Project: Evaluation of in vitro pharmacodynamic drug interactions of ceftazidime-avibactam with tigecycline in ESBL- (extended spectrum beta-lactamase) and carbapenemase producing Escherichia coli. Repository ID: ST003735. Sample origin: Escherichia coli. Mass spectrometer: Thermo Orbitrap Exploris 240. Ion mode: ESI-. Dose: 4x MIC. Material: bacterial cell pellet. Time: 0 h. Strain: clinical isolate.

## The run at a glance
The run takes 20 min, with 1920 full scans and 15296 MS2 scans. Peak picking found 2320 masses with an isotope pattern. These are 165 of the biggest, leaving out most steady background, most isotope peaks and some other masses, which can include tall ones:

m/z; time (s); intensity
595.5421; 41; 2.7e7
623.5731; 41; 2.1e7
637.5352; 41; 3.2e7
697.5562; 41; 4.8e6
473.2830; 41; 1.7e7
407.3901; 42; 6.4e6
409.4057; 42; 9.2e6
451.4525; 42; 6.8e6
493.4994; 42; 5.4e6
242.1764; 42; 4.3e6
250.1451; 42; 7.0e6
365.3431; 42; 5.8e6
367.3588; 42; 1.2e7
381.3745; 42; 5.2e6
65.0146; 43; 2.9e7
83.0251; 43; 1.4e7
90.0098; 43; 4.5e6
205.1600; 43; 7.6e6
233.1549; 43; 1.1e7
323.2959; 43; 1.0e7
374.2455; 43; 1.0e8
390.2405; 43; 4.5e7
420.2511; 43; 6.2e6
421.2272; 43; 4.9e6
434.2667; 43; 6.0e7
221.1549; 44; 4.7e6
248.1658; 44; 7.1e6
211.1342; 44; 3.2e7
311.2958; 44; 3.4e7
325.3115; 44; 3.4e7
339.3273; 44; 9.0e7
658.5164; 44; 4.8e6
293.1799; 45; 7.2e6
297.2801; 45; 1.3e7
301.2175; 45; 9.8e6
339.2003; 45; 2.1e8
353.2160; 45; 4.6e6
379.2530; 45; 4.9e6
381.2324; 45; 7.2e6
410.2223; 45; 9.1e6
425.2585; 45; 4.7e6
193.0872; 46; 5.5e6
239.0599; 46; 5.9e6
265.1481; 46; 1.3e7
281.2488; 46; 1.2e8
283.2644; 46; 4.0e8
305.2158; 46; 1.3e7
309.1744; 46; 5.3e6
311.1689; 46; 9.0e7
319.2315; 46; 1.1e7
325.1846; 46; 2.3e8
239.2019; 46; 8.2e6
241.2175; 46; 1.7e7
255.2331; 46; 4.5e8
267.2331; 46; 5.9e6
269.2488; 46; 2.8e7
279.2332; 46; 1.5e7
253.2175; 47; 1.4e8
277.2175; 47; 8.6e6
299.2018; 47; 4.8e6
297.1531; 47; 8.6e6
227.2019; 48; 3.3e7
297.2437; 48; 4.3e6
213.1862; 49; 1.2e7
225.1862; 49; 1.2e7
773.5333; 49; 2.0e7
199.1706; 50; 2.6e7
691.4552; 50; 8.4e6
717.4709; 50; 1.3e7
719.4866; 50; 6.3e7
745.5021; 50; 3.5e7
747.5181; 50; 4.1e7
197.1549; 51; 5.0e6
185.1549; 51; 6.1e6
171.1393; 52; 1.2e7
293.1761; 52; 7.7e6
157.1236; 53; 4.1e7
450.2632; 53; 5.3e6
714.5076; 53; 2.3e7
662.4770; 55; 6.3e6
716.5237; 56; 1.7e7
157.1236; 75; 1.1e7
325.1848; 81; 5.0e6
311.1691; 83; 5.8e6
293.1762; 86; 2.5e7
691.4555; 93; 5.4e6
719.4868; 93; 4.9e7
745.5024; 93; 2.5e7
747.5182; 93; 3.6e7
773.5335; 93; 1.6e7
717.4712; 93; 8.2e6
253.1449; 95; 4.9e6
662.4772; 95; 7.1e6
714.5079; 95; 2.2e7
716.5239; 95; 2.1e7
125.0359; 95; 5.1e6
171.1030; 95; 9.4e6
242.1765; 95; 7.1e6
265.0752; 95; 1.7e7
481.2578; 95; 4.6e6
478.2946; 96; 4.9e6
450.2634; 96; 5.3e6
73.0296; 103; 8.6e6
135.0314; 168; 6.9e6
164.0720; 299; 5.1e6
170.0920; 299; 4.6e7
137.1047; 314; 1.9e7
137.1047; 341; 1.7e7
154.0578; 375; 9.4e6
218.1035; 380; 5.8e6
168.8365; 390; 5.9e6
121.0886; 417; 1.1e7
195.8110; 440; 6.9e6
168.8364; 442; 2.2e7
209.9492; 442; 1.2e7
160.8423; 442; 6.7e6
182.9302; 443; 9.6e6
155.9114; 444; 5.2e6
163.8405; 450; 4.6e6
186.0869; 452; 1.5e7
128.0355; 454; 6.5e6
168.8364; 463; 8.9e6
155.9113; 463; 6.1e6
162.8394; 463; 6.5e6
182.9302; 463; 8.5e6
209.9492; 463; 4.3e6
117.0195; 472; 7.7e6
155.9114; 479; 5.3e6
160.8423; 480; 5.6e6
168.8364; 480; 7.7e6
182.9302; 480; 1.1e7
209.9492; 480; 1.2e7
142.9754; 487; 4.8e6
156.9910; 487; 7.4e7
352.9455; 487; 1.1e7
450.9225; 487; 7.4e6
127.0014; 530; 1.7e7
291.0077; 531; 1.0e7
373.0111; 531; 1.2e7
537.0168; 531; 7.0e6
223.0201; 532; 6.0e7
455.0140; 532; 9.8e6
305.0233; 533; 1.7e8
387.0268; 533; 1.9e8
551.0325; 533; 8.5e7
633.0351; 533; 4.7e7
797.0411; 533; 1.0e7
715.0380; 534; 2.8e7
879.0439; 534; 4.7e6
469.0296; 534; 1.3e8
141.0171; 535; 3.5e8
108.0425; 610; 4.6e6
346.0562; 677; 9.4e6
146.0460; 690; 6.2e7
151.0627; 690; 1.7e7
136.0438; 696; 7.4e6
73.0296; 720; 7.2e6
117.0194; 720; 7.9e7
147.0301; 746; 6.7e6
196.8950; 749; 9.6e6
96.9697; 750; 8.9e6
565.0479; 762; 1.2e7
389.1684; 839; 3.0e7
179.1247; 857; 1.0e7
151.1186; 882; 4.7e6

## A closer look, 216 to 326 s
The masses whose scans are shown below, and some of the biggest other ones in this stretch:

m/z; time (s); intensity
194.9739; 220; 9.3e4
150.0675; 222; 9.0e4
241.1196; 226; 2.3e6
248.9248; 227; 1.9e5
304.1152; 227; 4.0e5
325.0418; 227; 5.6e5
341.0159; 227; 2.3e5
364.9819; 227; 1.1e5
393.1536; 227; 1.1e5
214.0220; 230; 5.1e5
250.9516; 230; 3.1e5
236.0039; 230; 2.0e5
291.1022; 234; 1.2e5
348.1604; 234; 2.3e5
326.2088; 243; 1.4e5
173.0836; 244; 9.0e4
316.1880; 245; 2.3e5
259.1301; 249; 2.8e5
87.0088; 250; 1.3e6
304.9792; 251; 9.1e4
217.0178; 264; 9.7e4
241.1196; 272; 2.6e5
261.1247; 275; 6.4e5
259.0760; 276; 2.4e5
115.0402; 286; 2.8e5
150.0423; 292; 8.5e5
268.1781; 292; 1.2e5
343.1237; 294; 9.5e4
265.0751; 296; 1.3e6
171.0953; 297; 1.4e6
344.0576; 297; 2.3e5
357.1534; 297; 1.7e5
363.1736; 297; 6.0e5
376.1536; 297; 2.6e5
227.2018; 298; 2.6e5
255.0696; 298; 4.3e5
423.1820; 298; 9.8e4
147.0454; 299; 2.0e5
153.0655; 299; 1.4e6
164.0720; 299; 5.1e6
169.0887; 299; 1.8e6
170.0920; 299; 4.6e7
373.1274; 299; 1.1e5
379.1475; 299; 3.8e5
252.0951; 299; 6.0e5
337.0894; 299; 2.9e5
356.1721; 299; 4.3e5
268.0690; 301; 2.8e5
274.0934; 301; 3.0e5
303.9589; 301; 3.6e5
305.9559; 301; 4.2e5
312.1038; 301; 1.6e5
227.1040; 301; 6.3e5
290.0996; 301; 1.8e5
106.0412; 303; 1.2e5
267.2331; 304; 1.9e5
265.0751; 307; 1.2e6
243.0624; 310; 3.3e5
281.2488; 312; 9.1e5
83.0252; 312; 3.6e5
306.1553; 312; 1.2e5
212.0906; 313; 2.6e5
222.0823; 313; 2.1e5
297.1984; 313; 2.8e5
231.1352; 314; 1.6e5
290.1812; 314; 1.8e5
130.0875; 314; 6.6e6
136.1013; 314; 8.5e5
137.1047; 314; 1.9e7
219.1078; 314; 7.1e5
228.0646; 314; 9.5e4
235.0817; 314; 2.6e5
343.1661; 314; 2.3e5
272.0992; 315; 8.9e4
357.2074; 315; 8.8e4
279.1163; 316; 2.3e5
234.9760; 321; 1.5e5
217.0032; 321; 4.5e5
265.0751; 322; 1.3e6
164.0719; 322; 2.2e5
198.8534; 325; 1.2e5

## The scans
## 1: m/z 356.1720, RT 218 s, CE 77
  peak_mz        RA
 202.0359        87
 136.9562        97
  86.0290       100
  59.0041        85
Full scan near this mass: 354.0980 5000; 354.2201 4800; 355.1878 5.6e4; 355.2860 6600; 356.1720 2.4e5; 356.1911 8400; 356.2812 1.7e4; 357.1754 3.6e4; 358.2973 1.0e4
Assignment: Tentative composition C17H26NO7-. This scan alone may not settle the call. Some main peaks are unassigned, so the spectrum may be mixed.

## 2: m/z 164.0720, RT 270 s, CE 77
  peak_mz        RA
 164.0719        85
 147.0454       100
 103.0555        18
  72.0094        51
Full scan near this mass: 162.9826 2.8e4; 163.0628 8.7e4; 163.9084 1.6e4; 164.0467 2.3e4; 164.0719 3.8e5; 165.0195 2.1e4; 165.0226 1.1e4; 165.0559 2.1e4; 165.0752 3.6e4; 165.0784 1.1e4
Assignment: Best structure, with high confidence: Phenylalanine, NC(Cc1ccccc1)C(=O)O (C9H11NO2, [M-H]-). Confidence 0.97.
Possible structures for C9H11NO2 [M-H]- (probability): Phenylalanine, NC(Cc1ccccc1)C(=O)O, p=0.97; something else, p=0.03
Peak assignments: m/z 164.0719 C9H10NO2- precursor; m/z 147.0454 C9H7O2- loss of NH3; m/z 103.0555 C8H7- loss of CH3NO2; m/z 72.0094 C2H2NO2- loss of C7H8

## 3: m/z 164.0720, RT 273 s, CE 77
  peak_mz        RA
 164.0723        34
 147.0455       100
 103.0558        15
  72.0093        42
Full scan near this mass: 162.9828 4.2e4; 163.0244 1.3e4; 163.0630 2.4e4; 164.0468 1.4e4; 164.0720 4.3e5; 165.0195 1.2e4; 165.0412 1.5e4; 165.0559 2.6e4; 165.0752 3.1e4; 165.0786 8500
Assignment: Best structure, with high confidence: Phenylalanine, NC(Cc1ccccc1)C(=O)O (C9H11NO2, [M-H]-). Confidence 0.97. Class: Carboxylic acids and derivatives.
Possible structures for C9H11NO2 [M-H]- (probability): Phenylalanine, NC(Cc1ccccc1)C(=O)O, p=0.97; something else, p=0.03
Peak assignments: m/z 164.0723 C9H10NO2- precursor; m/z 147.0455 C9H7O2- loss of NH3; m/z 103.0558 C8H7- loss of CH3NO2; m/z 72.0093 C2H2NO2- loss of C7H8

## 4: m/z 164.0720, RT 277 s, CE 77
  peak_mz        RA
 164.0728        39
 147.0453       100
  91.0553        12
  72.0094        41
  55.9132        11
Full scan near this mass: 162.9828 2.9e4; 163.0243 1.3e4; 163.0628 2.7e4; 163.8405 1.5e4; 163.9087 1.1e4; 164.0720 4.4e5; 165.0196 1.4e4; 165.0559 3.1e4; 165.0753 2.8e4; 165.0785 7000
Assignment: Best structure, with high confidence: Phenylalanine, NC(Cc1ccccc1)C(=O)O (C9H11NO2, [M-H]-). Confidence 0.97. Class: Carboxylic acids and derivatives.
Possible structures for C9H11NO2 [M-H]- (probability): Phenylalanine, NC(Cc1ccccc1)C(=O)O, p=0.97; something else, p=0.03
Peak assignments: m/z 164.0728 C9H10NO2- precursor; m/z 147.0453 C9H7O2- loss of NH3; m/z 91.0553 C7H7- from *Cc1ccccc1; m/z 72.0094 C2H2NO2- loss of C7H8

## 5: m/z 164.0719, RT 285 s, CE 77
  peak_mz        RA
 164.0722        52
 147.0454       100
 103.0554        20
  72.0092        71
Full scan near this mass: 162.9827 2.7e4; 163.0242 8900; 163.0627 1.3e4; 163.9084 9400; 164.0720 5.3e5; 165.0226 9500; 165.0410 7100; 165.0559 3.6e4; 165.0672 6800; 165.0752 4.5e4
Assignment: Best structure, with high confidence: Phenylalanine, NC(Cc1ccccc1)C(=O)O (C9H11NO2, [M-H]-). Confidence 0.97.
Possible structures for C9H11NO2 [M-H]- (probability): Phenylalanine, NC(Cc1ccccc1)C(=O)O, p=0.97; something else, p=0.03
Peak assignments: m/z 164.0722 C9H10NO2- precursor; m/z 147.0454 C9H7O2- loss of NH3; m/z 103.0554 C8H7- loss of CH3NO2; m/z 72.0092 C2H2NO2- loss of C7H8

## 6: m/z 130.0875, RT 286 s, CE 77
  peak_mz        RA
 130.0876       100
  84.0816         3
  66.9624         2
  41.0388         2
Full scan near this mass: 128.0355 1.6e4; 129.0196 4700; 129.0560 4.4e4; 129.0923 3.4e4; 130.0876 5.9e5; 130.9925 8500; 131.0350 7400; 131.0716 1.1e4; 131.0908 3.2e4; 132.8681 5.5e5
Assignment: The ion is C6H12NO2-. Confidence 1.00. Class: Carboxylic acids and derivatives.
Peak assignments: m/z 130.0876 C6H12NO2- precursor; m/z 84.0816 C5H10N- loss of CH2O2; m/z 41.0388 C3H5- loss of C3H7NO2

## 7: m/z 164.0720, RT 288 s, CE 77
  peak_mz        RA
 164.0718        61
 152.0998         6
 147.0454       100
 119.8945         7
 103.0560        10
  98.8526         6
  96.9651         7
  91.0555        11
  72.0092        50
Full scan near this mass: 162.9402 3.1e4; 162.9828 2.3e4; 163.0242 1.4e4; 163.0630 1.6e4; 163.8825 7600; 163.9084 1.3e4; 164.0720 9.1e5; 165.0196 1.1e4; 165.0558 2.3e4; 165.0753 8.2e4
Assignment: Best structure, with high confidence: Phenylalanine, NC(Cc1ccccc1)C(=O)O (C9H11NO2, [M-H]-). Confidence 0.96. Class: Carboxylic acids and derivatives.
Possible structures for C9H11NO2 [M-H]- (probability): Phenylalanine, NC(Cc1ccccc1)C(=O)O, p=0.96; something else, p=0.04
Peak assignments: m/z 164.0718 C9H10NO2- precursor; m/z 147.0454 C9H7O2- loss of NH3; m/z 103.0560 C8H7- loss of CH3NO2; m/z 91.0555 C7H7- from *Cc1ccccc1; m/z 72.0092 C2H2NO2- loss of C7H8

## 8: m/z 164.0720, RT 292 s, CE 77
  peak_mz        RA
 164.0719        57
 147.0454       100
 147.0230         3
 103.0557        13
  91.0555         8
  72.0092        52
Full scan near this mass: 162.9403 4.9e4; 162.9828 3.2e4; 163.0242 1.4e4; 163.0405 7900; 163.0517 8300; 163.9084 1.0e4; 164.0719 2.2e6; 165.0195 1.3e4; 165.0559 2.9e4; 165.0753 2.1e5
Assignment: Best structure, with high confidence: Phenylalanine, NC(Cc1ccccc1)C(=O)O (C9H11NO2, [M-H]-). Confidence 0.97. Class: Carboxylic acids and derivatives.
Possible structures for C9H11NO2 [M-H]- (probability): Phenylalanine, NC(Cc1ccccc1)C(=O)O, p=0.97; something else, p=0.03
Peak assignments: m/z 164.0719 C9H10NO2- precursor; m/z 147.0454 C9H7O2- loss of NH3; m/z 103.0557 C8H7- loss of CH3NO2; m/z 91.0555 C7H7- from *Cc1ccccc1; m/z 72.0092 C2H2NO2- loss of C7H8

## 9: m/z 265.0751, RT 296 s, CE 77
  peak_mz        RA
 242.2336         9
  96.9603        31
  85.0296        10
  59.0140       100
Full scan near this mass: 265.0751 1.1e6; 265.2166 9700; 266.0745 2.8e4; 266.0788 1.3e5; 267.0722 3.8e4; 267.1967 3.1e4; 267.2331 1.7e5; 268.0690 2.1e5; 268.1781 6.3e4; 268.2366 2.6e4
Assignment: Ion C10H17O6S-, likely [M-H]- of C10H18O6S; structure open. This scan alone may not settle the call. Confidence 0.73.
Peak assignments: m/z 96.9603 HO4S-; m/z 85.0296 C4H5O2-; m/z 59.0140 C2H3O2-

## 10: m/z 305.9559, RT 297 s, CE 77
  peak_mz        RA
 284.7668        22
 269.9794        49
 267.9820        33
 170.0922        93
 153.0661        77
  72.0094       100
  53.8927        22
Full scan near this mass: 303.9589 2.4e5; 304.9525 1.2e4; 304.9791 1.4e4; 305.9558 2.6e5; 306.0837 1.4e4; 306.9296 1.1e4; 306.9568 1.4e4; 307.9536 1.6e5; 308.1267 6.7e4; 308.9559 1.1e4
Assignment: Precursor loses HCl to 269.9794. Formula: undetermined. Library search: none.

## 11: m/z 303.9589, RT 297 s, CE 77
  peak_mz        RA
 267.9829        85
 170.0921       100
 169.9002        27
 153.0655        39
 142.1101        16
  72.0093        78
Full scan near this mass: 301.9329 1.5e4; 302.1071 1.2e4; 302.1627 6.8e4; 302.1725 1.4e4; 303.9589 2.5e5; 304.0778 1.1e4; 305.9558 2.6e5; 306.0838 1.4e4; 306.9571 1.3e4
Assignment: Precursor loses HCl to 267.9829. Formula: undetermined. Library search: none.

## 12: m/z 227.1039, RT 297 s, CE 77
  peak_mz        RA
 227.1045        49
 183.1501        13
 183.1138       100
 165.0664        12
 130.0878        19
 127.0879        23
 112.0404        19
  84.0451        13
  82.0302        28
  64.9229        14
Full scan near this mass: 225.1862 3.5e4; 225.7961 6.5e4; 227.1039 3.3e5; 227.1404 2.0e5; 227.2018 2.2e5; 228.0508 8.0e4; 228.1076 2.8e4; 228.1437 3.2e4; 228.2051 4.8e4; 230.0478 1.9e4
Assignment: Likely Pyroglutamylvaline, CC(C)C(NC(=O)C1CCC(=O)N1)C(=O)O or a close isomer (C10H16N2O4, [M-H]-). Confidence 0.81. Class: Carboxylic acids and derivatives. The spectrum may be mixed.
Peak assignments: m/z 227.1045 C10H15N2O4- precursor; m/z 183.1138 C9H15N2O2- loss of CO2; m/z 165.0664 C8H9N2O2- loss of C2H6O2; m/z 130.0878 C6H12NO2- loss of C4H3NO2; m/z 127.0879 C6H11N2O-; m/z 112.0404 C5H6NO2-; m/z 84.0451 C4H6NO-; m/z 82.0302 C4H4NO-

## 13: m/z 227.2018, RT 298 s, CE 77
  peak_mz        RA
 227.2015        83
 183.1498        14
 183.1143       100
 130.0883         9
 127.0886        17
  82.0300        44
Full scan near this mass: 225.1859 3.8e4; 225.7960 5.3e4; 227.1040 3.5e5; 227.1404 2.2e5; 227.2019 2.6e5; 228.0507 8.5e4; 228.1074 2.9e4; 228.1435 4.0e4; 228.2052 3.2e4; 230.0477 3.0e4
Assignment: Tentative composition C14H27O2-. Some main peaks are unassigned, so the spectrum may be mixed. The spectrum may be mixed.

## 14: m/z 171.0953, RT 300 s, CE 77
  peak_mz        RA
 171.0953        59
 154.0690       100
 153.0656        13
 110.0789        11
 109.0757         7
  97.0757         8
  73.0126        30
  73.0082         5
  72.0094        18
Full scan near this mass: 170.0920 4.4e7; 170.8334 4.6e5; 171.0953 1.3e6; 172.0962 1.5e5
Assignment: Precursor loses NH3 to 154.0690. Formula: undetermined. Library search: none.

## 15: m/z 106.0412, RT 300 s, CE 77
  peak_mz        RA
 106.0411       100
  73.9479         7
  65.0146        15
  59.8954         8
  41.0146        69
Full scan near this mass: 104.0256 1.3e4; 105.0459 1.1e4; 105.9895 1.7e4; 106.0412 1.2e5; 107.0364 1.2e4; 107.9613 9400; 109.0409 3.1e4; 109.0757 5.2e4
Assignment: Ion C5H4N3-, likely [M-H]- of C5H5N3; structure open. Confidence 0.89.
Peak assignments: m/z 106.0411 C5H4N3- precursor; m/z 65.0146 C3HN2- loss of C2H3N

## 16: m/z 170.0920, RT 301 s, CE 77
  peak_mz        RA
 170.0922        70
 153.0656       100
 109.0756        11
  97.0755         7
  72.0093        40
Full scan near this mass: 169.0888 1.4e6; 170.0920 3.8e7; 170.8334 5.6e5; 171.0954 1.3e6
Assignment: Precursor loses NH3 to 153.0656. Formula: undetermined. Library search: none.

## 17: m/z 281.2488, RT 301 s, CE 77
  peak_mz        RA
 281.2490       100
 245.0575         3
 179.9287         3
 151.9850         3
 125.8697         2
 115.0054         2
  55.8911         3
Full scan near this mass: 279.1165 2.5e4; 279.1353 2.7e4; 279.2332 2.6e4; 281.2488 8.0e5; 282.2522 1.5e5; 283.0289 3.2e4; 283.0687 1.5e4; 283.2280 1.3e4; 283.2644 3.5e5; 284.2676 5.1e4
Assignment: Tentative composition C18H33O2-.

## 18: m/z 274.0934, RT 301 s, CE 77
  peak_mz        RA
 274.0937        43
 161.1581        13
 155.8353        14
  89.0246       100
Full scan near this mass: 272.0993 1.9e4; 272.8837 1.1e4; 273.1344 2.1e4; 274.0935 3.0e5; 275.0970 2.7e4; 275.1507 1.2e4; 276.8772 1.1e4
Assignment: Ion C11H16NO7-, likely [M-H]- of C11H17NO7; structure open. Confidence 0.79.
Possible structures for C11H17NO7 [M-H]- (probability): CC(O)=NC1C2OCC(O2)C(O)C1OC(C)C(=O)O, p=0.11; CC(=O)NC1C2COC(O2)C(O)C1OC(C)C(=O)O, p=0.03; something else, p=0.86
Peak assignments: m/z 274.0937 C11H16NO7- precursor; m/z 89.0246 C3H5O3-

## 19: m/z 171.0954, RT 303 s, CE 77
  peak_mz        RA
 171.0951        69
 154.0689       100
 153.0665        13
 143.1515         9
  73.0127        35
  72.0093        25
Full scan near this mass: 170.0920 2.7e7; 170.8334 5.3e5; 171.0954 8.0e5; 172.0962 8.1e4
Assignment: Precursor loses NH3 to 154.0689. Formula: undetermined. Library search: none. The spectrum may be mixed.

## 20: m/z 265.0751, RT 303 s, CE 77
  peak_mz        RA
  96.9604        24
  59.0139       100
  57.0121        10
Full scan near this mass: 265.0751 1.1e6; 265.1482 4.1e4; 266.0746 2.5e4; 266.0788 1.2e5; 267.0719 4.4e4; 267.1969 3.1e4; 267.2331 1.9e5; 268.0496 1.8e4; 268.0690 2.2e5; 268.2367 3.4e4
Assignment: Tentative composition C10H17O6S-. Confidence 0.89.
Peak assignments: m/z 96.9604 HO4S-; m/z 59.0139 C2H3O2-

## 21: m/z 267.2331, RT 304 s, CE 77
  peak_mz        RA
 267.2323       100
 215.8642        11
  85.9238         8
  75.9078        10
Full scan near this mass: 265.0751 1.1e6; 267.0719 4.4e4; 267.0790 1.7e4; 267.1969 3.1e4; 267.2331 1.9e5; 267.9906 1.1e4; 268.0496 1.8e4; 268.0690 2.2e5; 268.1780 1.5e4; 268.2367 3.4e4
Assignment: Tentative composition C17H31O2-.

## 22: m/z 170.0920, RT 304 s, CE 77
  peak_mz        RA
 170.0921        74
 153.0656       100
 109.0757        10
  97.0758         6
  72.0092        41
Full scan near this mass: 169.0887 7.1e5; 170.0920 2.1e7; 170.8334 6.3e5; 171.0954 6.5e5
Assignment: Precursor loses NH3 to 153.0656. Formula: undetermined. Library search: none.

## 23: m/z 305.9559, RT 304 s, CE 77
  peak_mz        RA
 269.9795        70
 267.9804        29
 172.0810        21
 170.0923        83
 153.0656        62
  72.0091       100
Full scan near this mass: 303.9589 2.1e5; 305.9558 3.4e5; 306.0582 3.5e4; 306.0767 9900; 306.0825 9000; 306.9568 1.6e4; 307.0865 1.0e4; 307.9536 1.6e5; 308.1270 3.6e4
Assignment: Precursor loses HCl to 269.9795. Formula: undetermined. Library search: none.

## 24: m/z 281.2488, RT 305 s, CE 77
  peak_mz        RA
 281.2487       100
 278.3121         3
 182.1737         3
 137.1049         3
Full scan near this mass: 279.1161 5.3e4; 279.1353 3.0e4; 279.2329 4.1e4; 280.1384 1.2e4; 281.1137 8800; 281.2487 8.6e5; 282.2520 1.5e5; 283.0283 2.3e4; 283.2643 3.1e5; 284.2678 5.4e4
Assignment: The ion is C18H33O2-.

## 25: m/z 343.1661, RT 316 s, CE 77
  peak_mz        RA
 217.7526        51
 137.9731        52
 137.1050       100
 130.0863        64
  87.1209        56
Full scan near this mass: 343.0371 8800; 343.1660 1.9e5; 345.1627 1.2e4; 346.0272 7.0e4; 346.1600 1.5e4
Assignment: Tentative composition C19H23N2O4-. Some main peaks are unassigned, so the spectrum may be mixed.

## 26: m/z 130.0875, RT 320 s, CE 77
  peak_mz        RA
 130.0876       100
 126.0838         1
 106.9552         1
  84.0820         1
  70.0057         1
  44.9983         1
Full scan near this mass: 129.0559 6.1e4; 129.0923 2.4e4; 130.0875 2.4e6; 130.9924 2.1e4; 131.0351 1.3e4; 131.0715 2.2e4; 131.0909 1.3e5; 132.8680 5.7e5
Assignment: The ion is C6H12NO2-. Confidence 1.00. Class: Carboxylic acids and derivatives.
Peak assignments: m/z 130.0876 C6H12NO2- precursor; m/z 84.0820 C5H10N- loss of CH2O2; m/z 44.9983 CHO2- loss of C5H11N

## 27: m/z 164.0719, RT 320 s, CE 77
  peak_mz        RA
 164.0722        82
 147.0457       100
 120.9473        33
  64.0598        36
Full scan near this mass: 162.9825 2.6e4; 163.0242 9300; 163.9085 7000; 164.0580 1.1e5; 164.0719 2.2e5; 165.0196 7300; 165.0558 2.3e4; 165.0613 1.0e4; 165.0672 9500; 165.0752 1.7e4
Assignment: Ion C9H10NO2-, likely [M-H]- of C9H11NO2; structure open. Confidence 0.82.
Peak assignments: m/z 164.0722 C9H10NO2- precursor; m/z 147.0457 C9H7O2- loss of NH3

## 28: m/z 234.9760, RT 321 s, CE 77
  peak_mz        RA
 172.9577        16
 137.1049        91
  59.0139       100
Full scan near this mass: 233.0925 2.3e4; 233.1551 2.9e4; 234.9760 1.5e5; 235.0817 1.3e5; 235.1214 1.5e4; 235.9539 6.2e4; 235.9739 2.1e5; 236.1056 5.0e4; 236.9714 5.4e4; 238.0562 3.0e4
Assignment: Reads as inorganic or metal-containing ion. This scan alone may not settle the call. Confidence 0.78.

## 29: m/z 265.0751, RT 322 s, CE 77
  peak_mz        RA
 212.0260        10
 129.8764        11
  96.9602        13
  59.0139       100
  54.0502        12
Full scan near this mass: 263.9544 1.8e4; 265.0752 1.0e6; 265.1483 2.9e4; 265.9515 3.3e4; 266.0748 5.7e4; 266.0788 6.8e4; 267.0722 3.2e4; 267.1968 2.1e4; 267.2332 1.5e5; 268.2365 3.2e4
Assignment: Tentative composition C10H17O6S-. This scan alone may not settle the call. Confidence 0.87.
Peak assignments: m/z 96.9602 HO4S-; m/z 59.0139 C2H3O2-

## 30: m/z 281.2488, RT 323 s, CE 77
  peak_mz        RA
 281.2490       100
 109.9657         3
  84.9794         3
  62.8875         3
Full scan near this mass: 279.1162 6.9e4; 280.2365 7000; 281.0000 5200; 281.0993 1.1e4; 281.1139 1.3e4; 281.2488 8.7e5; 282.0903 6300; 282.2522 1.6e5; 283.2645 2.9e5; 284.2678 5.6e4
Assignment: The ion is C18H33O2-.

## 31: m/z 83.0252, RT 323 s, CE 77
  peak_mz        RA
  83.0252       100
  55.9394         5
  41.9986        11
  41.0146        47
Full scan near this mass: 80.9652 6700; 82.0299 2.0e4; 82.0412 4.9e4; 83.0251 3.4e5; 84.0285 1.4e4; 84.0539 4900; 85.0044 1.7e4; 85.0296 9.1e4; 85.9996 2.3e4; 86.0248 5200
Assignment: The ion is C3H3N2O-. Confidence 1.00.
Possible structures for C3H4N2O [M-H]- (probability): 1,3-Dihydroimidazol-2-one, O=c1[nH]cc[nH]1, p=0.28; Cyanoacetamide, N#CCC(N)=O, p=0.05; 4H-1,3-oxazol-5-imine, N=C1CN=CO1, p=0.05; something else, p=0.62
Peak assignments: m/z 83.0252 C3H3N2O- precursor; m/z 41.9986 CNO- loss of C2H3N

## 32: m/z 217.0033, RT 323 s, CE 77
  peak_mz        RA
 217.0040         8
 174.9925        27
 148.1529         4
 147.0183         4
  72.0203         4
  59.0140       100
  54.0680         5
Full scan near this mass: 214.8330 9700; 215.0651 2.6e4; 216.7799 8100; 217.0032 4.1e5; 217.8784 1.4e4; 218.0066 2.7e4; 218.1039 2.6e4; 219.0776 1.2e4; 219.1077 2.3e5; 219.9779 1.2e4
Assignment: Precursor loses C2H2O to 174.9925. Formula: undetermined. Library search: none.

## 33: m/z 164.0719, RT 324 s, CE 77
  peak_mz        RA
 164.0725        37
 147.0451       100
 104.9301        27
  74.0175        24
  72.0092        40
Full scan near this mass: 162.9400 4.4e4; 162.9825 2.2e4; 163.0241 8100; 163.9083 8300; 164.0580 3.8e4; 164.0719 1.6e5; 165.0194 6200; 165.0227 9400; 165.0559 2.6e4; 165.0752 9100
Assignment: [M-H]- of C9H11NO2; a weak lead is Phenylalanine, NC(Cc1ccccc1)C(=O)O or something close to it. Confidence 0.52.
Possible structures for C9H11NO2 [M-H]- (probability): Phenylalanine, NC(Cc1ccccc1)C(=O)O, p=0.41; something else, p=0.59
Peak assignments: m/z 164.0725 C9H10NO2- precursor; m/z 147.0451 C9H7O2- loss of NH3; m/z 72.0092 C2H2NO2- loss of C7H8

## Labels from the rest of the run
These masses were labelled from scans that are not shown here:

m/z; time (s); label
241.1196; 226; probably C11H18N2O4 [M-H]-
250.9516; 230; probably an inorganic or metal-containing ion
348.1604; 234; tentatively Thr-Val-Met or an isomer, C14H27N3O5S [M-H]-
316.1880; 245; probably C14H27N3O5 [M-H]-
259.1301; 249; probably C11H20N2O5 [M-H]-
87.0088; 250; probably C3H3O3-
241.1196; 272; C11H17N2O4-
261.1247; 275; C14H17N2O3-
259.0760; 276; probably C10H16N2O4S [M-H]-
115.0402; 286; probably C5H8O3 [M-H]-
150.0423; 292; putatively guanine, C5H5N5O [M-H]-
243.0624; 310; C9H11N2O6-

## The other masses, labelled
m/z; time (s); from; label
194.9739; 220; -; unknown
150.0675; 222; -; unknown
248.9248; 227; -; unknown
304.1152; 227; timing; probably [M+NO3]- of the molecule that gives 241.1196 (C11H18N2O4)
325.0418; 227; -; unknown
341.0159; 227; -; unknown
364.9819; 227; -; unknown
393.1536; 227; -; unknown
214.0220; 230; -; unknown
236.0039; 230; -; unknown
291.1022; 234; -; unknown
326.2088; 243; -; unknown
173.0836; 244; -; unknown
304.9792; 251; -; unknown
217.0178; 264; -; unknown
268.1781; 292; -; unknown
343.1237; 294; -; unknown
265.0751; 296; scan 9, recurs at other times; probably C10H18O6S [M-H]- (perhaps background, or a peak's tail)
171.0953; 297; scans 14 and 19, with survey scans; probably an isotope peak of 170.0920
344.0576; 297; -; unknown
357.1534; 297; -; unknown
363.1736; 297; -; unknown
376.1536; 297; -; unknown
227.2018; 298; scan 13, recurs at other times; tentatively C14H27O2- (the spectrum may be mixed) (perhaps background, or a peak's tail)
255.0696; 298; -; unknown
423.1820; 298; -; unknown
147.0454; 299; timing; probably an in-source fragment of the molecule that gives 164.0720 (Phenylalanine)
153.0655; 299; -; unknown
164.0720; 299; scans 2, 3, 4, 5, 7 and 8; Phenylalanine, C9H11NO2 [M-H]-
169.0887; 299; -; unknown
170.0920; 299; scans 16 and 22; unknown
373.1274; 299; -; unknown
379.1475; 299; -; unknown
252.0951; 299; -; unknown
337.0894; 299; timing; probably [M+NO3]- of the molecule that gives 274.0934 (C11H17NO7)
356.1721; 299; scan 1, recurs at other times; tentatively C17H26NO7- (the spectrum may be mixed) (perhaps background, or a peak's tail)
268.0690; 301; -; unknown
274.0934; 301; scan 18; probably C11H17NO7 [M-H]-
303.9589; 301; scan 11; unknown
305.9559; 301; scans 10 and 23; unknown
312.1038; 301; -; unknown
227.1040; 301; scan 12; likely Pyroglutamylvaline or an isomer, C10H16N2O4 [M-H]- (the spectrum may be mixed)
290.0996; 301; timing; probably [M+NO3]- of the molecule that gives 227.1040 (likely Pyroglutamylvaline or an isomer)
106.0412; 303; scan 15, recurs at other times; probably C5H5N3 [M-H]- (perhaps background, or a peak's tail)
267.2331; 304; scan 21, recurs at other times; tentatively C17H31O2- (perhaps background, or a peak's tail)
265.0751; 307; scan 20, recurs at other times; tentatively C10H17O6S- (perhaps background, or a peak's tail)
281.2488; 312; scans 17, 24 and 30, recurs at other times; tentatively C18H33O2- (perhaps background, or a peak's tail)
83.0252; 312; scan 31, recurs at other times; C3H3N2O- (perhaps background, or a peak's tail)
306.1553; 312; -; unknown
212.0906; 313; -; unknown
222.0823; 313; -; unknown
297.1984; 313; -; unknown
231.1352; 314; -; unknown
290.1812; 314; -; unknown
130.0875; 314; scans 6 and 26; C6H12NO2-
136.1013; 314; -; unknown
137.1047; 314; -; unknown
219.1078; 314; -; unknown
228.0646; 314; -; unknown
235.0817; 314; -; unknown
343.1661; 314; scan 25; tentatively C19H23N2O4- (the spectrum may be mixed)
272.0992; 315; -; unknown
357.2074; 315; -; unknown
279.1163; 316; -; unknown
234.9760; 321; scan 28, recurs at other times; probably an inorganic or metal-containing ion (perhaps background, or a peak's tail)
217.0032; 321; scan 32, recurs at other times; unknown (perhaps background, or a peak's tail)
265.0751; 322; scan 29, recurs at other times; tentatively C10H17O6S- (perhaps background, or a peak's tail)
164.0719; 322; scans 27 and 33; tentatively Phenylalanine or an isomer, C9H11NO2 [M-H]-
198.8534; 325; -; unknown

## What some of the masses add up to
- At 226 s, 2 masses probably come from one molecule, C11H18N2O4: 241.1196 [M-H]- and 304.1152 [M+NO3]-.
- At 299 s, 2 masses probably come from one molecule, Phenylalanine (C9H11NO2): 164.0720 [M-H]- and 147.0454 fragment.
- At 301 s, 2 masses probably come from one molecule, C11H17NO7: 274.0934 [M-H]- and 337.0894 [M+NO3]-.
- At 301 s, 2 masses probably come from one molecule, likely Pyroglutamylvaline or an isomer (C10H16N2O4): 227.1040 [M-H]- and 290.0996 [M+NO3]-.